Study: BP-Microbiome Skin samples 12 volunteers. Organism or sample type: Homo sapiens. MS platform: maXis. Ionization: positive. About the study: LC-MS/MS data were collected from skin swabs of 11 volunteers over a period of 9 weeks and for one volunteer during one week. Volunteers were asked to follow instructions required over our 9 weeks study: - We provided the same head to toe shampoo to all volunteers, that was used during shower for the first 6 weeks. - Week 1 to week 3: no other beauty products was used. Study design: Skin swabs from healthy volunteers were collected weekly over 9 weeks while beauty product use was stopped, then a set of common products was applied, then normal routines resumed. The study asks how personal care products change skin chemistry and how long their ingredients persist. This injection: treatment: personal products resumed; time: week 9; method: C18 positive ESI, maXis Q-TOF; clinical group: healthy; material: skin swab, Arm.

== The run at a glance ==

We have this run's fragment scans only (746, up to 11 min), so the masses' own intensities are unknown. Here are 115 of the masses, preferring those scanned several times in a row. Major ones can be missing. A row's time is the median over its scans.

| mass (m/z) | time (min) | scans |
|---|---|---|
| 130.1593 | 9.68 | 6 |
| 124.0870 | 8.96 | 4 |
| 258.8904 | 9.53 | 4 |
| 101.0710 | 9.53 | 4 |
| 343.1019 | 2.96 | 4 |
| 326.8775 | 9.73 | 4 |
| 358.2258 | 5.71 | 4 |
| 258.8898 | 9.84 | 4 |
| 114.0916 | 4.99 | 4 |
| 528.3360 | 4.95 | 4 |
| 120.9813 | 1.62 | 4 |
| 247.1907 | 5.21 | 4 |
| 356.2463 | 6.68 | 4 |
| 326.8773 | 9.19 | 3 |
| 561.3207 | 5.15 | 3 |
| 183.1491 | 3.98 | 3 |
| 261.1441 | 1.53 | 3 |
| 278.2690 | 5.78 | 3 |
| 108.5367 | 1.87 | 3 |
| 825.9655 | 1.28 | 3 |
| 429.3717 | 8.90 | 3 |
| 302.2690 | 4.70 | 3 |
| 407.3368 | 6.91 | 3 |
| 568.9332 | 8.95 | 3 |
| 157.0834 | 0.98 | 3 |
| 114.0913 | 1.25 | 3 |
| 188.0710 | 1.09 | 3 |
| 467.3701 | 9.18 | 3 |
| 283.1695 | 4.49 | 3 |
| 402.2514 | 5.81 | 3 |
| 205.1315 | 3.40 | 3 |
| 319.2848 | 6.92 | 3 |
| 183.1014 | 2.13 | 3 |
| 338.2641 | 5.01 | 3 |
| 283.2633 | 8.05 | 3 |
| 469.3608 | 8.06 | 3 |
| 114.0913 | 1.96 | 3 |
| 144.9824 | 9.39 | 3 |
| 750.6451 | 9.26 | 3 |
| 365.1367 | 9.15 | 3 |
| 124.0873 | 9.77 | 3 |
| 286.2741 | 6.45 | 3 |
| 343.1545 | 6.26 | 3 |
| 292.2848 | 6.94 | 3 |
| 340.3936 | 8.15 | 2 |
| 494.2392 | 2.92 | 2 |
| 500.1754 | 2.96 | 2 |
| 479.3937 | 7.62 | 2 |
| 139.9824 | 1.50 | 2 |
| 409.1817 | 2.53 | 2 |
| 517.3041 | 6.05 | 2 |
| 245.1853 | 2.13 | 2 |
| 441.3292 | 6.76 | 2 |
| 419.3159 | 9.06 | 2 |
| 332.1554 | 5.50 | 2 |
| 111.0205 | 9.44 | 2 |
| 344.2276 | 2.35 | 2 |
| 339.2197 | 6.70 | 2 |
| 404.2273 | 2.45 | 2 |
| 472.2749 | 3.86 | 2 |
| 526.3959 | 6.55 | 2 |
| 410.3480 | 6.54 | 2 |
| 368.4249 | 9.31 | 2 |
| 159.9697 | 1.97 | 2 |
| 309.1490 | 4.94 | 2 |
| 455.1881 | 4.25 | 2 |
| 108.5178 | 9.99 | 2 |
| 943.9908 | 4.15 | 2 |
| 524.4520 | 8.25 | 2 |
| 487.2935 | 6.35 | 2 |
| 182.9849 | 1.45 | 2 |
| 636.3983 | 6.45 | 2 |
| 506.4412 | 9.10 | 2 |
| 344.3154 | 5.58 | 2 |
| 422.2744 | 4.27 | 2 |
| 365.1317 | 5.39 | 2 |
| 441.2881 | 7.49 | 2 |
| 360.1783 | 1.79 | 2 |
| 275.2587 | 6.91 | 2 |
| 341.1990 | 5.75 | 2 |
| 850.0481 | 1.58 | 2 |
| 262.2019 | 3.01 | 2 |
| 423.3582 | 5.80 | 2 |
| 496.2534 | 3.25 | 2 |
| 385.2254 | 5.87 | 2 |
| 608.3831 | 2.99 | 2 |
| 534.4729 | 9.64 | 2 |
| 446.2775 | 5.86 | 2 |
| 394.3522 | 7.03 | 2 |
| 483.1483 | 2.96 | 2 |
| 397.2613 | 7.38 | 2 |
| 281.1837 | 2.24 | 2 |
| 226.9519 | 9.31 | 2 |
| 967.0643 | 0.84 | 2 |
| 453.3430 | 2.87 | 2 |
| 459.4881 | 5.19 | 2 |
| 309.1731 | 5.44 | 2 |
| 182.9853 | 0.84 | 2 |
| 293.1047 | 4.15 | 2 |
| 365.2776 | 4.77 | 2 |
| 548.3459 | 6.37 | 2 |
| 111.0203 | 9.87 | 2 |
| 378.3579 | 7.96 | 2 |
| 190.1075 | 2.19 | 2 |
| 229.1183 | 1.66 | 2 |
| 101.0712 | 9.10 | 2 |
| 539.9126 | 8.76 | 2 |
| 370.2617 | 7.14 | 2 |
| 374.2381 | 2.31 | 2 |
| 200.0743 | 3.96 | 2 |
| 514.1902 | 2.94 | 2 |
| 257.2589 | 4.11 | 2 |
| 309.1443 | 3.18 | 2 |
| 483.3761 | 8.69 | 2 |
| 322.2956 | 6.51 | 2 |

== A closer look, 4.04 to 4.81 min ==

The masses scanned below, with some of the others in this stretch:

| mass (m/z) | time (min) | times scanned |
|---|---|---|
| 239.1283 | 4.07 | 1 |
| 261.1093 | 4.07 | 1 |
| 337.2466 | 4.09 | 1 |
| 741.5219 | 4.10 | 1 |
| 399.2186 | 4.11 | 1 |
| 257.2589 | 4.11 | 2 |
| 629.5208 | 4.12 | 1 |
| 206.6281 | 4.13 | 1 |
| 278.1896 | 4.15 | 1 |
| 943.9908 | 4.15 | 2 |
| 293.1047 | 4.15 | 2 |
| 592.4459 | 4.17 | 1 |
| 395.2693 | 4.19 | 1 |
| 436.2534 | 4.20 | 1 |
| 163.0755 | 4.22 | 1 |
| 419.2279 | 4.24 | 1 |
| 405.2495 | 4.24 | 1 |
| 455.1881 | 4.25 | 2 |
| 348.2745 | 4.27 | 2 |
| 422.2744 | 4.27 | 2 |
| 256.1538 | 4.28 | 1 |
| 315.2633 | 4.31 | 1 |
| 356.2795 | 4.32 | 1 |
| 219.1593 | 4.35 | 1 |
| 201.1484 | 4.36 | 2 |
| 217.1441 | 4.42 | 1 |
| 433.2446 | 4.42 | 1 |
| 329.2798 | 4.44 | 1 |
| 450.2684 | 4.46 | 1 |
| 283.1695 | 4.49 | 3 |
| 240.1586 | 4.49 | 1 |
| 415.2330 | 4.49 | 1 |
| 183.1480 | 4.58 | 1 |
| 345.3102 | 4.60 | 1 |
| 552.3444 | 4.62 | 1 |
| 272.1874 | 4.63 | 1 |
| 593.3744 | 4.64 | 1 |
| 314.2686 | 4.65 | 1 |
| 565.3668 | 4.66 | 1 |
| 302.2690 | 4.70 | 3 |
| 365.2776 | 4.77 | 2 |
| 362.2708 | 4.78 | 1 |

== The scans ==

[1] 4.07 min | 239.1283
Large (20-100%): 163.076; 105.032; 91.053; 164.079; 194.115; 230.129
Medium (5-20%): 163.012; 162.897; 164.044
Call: Ion C13H19O4+, likely [M+H]+ of C13H18O4; structure open. Class: Benzene and substituted derivatives. This scan alone may not settle the call.
Peak assignments:
163.076 C10H11O2+ loss of C3H8O2
105.032 C7H5O+
91.053 C7H7+
Possible structures for C13H18O4 [M+H]+ (probability):
0.17 1-(2-hydroxypropoxy)propan-2-yl benzoate, CC(O)COCC(C)OC(=O)c1ccccc1
0.08 1-(1-hydroxypropan-2-yloxy)propan-2-yl benzoate, CC(CO)OCC(C)OC(=O)c1ccccc1
0.08 2-(2-hydroxypropoxy)propyl benzoate, CC(O)COC(C)COC(=O)c1ccccc1
0.05 3-(3-hydroxypropoxy)propyl benzoate, O=C(OCCCOCCCO)c1ccccc1
0.04 2-(1-hydroxypropan-2-yloxy)propyl benzoate, CC(CO)OC(C)COC(=O)c1ccccc1
0.58 not listed

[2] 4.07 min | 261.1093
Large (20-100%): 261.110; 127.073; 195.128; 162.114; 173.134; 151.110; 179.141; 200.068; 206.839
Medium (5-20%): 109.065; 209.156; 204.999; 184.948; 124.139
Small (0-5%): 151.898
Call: Appears at about the same time as scan 1, and the two masses fit one molecule, C13H18O4, as [M+H]+ there and [M+Na]+ here. So this ion is probably C13H18NaO4+.

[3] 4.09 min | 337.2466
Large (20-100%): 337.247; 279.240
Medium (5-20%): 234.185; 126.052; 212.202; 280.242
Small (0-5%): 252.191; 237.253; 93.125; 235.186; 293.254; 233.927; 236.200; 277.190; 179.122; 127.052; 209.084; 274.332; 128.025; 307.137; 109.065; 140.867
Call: [M+Na]+ of C17H34N2O3; best candidate, uncertain: 2-[3-(decanoylamino)propyl-dimethylazaniumyl]acetate, CCCCCCCCCC(=O)NCCC[N+](C)(C)CC(=O)[O-].
Peak assignments:
337.247 C17H34N2NaO3+ precursor
293.254 C16H34N2NaO+ loss of CO2
279.240 C15H32N2NaO+ loss of C2H2O2
277.190 C14H26N2NaO2+ loss of C3H8O
252.191 C13H27NNaO2+ loss of C4H7NO
234.185 C15H24NO+
212.202 C13H26NO+
126.052 C4H9NNaO2+
109.065 C7H9O+
Possible structures for C17H34N2O3 [M+Na]+ (probability):
0.67 2-[3-(decanoylamino)propyl-dimethylazaniumyl]acetate, CCCCCCCCCC(=O)NCCC[N+](C)(C)CC(=O)[O-]
0.33 not listed

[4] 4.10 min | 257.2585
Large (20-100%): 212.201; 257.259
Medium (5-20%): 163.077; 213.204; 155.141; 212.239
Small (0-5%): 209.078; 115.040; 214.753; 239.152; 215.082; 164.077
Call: [M+H]+ of C15H32N2O; best candidate, uncertain: N-[3-(dimethylamino)propyl]decanamide, CCCCCCCCCC(=O)NCCCN(C)C. This scan alone may not settle the call.
Peak assignments:
257.259 C15H33N2O+ precursor
212.201 C13H26NO+ loss of C2H7N
Possible structures for C15H32N2O [M+H]+ (probability):
0.64 N-[3-(dimethylamino)propyl]decanamide, CCCCCCCCCC(=O)NCCCN(C)C
0.36 not listed

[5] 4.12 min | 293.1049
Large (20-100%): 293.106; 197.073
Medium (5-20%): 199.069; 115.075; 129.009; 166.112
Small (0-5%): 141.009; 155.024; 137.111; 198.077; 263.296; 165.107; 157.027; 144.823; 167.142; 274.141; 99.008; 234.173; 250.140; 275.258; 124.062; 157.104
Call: [M+H]+ of C15H17ClN2O2; best candidate, uncertain: Climbazole, CC(C)(C)C(=O)C(Oc1ccc(Cl)cc1)n1ccnc1. Class: Phenol ethers.
Peak assignments:
293.106 C15H18ClN2O2+ precursor
197.073 C11H14ClO+ loss of C4H4N2O
141.009 C7H6ClO+
129.009 C6H6ClO+
115.075 C6H11O2+
Possible structures for C15H17ClN2O2 [M+H]+ (probability):
0.62 Climbazole, CC(C)(C)C(=O)C(Oc1ccc(Cl)cc1)n1ccnc1
0.03 1-(4-chlorophenoxy)-3,3-dimethyl-1-pyrazol-1-ylbutan-2-one, CC(C)(C)C(=O)C(Oc1ccc(Cl)cc1)n1cccn1
0.35 not listed

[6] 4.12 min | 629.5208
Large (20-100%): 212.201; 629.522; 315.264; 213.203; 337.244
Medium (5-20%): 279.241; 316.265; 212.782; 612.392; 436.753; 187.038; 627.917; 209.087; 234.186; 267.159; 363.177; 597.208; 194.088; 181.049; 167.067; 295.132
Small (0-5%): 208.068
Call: Elutes with scan 3, and together they fit one molecule, C17H34N2O3, as [M+Na]+ there and [2M+H]+ here. [2M+H]+ of C17H34N2O3; best candidate, uncertain: 2-[3-(decanoylamino)propyl-dimethylazaniumyl]acetate, CCCCCCCCCC(=O)NCCC[N+](C)(C)CC(=O)[O-]. This ion alone may not settle the call.
Peak assignments:
629.522 C34H69N4O6+ precursor
337.244 C14H33N4O5+
315.264 C17H35N2O3+
295.132 C19H19O3+
234.186 C15H24NO+
212.201 C13H26NO+
209.087 C5H13N4O5+
187.038 C11H7O3+
181.049 C9H9O4+
167.067 C4H11N2O5+

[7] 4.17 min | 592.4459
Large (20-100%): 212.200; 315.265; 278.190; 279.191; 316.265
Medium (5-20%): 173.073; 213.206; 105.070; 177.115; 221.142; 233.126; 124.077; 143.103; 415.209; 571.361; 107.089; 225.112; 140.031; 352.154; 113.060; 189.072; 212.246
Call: Fragments with one fitting formula: 124.077 C7H10NO+, 105.070 C8H9+. No formula scored well. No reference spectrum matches.

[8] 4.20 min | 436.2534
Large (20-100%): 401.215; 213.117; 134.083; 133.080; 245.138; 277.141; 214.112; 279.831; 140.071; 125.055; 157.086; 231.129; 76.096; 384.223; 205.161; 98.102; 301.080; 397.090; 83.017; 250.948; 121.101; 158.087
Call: Ion formula C20H38NO9+; adduct and structure open. This scan alone may not settle the call. Much of the strong signal is not assigned to this ion.

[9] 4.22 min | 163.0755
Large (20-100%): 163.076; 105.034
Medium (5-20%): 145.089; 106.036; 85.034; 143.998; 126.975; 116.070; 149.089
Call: Ion formula C10H11O2+; adduct and structure open. This scan alone may not settle the call.

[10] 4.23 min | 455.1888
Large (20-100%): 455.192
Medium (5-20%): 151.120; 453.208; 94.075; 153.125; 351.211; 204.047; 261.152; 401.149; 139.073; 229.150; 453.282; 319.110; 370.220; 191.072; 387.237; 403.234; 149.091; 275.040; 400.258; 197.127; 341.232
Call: Ion formula C20H32NaO10+; adduct and structure open. This ion alone may not settle the call.

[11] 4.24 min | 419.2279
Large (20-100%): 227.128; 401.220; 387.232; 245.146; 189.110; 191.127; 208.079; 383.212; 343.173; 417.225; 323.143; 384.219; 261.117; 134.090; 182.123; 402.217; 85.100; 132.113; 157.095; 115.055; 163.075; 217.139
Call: Best ion formula, uncertain: C20H35O9+. This scan alone may not settle the call. Much of the strong signal is not assigned to this ion.

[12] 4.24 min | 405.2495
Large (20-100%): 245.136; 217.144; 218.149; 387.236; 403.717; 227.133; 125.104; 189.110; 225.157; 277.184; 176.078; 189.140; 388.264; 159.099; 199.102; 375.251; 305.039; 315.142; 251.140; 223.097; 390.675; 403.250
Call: Ion formula C20H37O8+; adduct and structure open. This scan alone may not settle the call. Much of the strong signal is not assigned to this ion.

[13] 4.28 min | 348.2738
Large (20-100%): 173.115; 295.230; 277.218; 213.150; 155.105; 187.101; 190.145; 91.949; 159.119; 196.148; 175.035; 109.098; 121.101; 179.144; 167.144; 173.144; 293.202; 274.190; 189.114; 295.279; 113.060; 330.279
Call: Best ion formula, uncertain: C18H38NO5+. This scan alone may not settle the call. Much of the strong signal is not assigned to this ion.

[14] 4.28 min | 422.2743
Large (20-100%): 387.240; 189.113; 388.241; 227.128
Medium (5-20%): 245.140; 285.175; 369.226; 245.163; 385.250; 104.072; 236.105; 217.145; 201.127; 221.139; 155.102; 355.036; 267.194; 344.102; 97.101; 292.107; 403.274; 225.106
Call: Best ion formula, uncertain: C21H38F2NO5+. This scan alone may not settle the call.
Peak assignments:
369.226 C21H31F2O3+ loss of 2 H2O + NH3
245.140 C12H21O5+
225.106 C16H14F+
189.113 C9H17O4+
97.101 C7H13+
Possible structures for C21H34F2O5 [M+NH4]+ (probability):
0.31 cobiprostone, CCC(C)CC(F)(F)C1(O)CCC2C(CC(=O)C2CCCCCCC(=O)O)O1
0.69 not listed

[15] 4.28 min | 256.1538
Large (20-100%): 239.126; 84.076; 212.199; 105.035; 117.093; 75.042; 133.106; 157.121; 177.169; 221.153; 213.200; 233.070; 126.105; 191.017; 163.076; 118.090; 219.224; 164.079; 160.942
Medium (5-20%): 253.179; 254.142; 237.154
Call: Best ion formula, uncertain: C13H22NO4+. This scan alone may not settle the call. Much of the strong signal is not assigned to this ion.

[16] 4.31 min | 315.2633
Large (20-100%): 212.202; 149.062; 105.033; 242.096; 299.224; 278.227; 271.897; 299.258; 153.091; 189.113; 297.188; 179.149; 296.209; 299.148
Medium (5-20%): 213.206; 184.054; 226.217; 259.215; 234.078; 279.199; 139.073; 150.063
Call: Ion formula C17H35N2O3+; adduct and structure open. This scan alone may not settle the call. Much of the strong signal is not assigned to this ion.

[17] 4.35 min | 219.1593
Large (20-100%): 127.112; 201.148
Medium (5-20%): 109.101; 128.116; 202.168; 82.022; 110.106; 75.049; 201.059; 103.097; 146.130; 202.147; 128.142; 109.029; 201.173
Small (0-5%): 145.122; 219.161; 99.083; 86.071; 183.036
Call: A weak lead: MG 8:0, C11H22O4, [M+H]+.
Peak assignments:
219.161 C11H23O4+ precursor
201.148 C11H21O3+ loss of H2O
145.122 C8H17O2+ loss of C3H6O2
127.112 C8H15O+ loss of C3H8O3
109.101 C8H13+

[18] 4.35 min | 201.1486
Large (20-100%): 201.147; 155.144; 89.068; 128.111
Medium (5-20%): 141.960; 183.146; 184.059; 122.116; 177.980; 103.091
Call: Best ion formula, uncertain: C11H21O3+.

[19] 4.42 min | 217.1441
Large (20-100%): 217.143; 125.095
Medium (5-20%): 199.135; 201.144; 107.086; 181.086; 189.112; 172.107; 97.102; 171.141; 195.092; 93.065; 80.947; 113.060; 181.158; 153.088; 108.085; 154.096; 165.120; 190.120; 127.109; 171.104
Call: Ion C11H21O4+, likely [M+H]+ of C11H20O4; structure open.

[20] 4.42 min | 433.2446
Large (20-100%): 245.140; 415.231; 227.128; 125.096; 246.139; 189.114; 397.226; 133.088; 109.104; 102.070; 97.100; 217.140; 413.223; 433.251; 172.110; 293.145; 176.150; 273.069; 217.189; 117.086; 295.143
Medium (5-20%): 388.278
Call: Ion formula C21H37O9+; adduct and structure open. This scan alone may not settle the call. Much of the strong signal is not assigned to this ion.

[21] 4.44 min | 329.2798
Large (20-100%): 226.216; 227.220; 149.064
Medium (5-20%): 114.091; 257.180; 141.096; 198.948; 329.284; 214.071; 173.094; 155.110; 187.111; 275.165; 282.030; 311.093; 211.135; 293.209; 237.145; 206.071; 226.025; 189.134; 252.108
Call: Ranked ion formulas (unconfirmed): C18H37N2O3+ 0.11. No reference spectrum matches.

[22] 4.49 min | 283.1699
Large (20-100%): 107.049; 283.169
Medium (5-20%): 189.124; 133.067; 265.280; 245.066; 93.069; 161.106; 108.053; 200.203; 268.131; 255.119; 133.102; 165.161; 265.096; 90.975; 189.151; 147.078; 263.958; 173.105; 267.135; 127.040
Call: Ion formula C19H23O2+; adduct and structure open. Much of the strong signal is not assigned to this ion.

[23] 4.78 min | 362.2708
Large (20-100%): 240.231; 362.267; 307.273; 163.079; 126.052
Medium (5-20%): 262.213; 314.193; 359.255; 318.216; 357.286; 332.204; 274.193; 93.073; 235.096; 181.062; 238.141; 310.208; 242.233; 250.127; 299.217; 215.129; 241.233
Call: Best ion formula, uncertain: C22H36NO3+. This scan alone may not settle the call.

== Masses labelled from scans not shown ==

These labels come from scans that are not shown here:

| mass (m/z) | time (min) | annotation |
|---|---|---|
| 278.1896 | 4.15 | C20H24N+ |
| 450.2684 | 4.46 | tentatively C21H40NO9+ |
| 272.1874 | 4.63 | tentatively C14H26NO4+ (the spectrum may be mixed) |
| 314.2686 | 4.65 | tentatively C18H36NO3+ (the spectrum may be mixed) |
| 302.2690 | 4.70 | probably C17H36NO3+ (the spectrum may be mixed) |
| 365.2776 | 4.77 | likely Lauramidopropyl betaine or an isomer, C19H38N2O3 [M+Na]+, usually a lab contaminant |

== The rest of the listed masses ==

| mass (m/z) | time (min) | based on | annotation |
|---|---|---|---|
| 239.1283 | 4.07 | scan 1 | probably C13H18O4 [M+H]+ |
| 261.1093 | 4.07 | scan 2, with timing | probably [M+Na]+ of the molecule that gives 239.1283 (C13H18O4) |
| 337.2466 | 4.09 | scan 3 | tentatively 2-[3-(decanoylamino)propyl-dimethylazaniumyl]acetate, C17H34N2O3 [M+Na]+, usually a lab contaminant |
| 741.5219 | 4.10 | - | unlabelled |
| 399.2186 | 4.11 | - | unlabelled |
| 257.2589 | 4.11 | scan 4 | tentatively N-[3-(dimethylamino)propyl]decanamide, C15H32N2O [M+H]+, usually a lab contaminant |
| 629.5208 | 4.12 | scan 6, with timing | probably [2M+H]+ of the molecule that gives 337.2466 (C17H34N2O3), usually a lab contaminant |
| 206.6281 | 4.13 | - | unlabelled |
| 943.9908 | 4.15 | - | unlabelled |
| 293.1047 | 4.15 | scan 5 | tentatively Climbazole, C15H17ClN2O2 [M+H]+ |
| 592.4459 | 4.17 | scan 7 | unlabelled |
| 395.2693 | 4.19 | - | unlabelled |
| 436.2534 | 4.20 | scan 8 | probably C20H38NO9+ (the spectrum may be mixed) |
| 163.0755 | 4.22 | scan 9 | probably C10H11O2+ |
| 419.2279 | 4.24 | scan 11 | tentatively C20H35O9+ (the spectrum may be mixed) |
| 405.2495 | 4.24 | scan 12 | probably C20H37O8+ (the spectrum may be mixed) |
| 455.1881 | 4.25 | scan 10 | probably C20H32NaO10+ |
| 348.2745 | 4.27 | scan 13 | tentatively C18H38NO5+ (the spectrum may be mixed) |
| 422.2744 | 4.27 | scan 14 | tentatively C21H38F2NO5+ |
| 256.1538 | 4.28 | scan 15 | tentatively C13H22NO4+ (the spectrum may be mixed) |
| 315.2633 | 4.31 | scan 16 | probably C17H35N2O3+ (the spectrum may be mixed) |
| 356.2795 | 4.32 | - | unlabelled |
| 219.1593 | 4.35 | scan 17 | tentatively MG 8:0, C11H22O4 [M+H]+ |
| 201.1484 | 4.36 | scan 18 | tentatively C11H21O3+ |
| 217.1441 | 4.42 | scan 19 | probably C11H20O4 [M+H]+ |
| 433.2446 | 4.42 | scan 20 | probably C21H37O9+ (the spectrum may be mixed) |
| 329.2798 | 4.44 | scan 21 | unlabelled |
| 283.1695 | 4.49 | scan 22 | probably C19H23O2+ (the spectrum may be mixed) |
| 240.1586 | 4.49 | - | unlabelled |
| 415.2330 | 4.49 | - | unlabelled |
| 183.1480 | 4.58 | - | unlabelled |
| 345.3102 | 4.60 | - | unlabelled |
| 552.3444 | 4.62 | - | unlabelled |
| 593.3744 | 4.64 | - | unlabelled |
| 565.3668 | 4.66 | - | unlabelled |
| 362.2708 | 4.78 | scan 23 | tentatively C22H36NO3+ |

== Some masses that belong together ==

- At 4.07 min, 2 masses probably come from one molecule, C13H18O4: 239.1283 [M+H]+ and 261.1093 [M+Na]+.
- At 4.09 min, 2 masses probably come from one molecule, tentatively 2-[3-(decanoylamino)propyl-dimethylazaniumyl]acetate (C17H34N2O3), usually a lab contaminant: 337.2466 [M+Na]+ and 629.5208 [2M+H]+.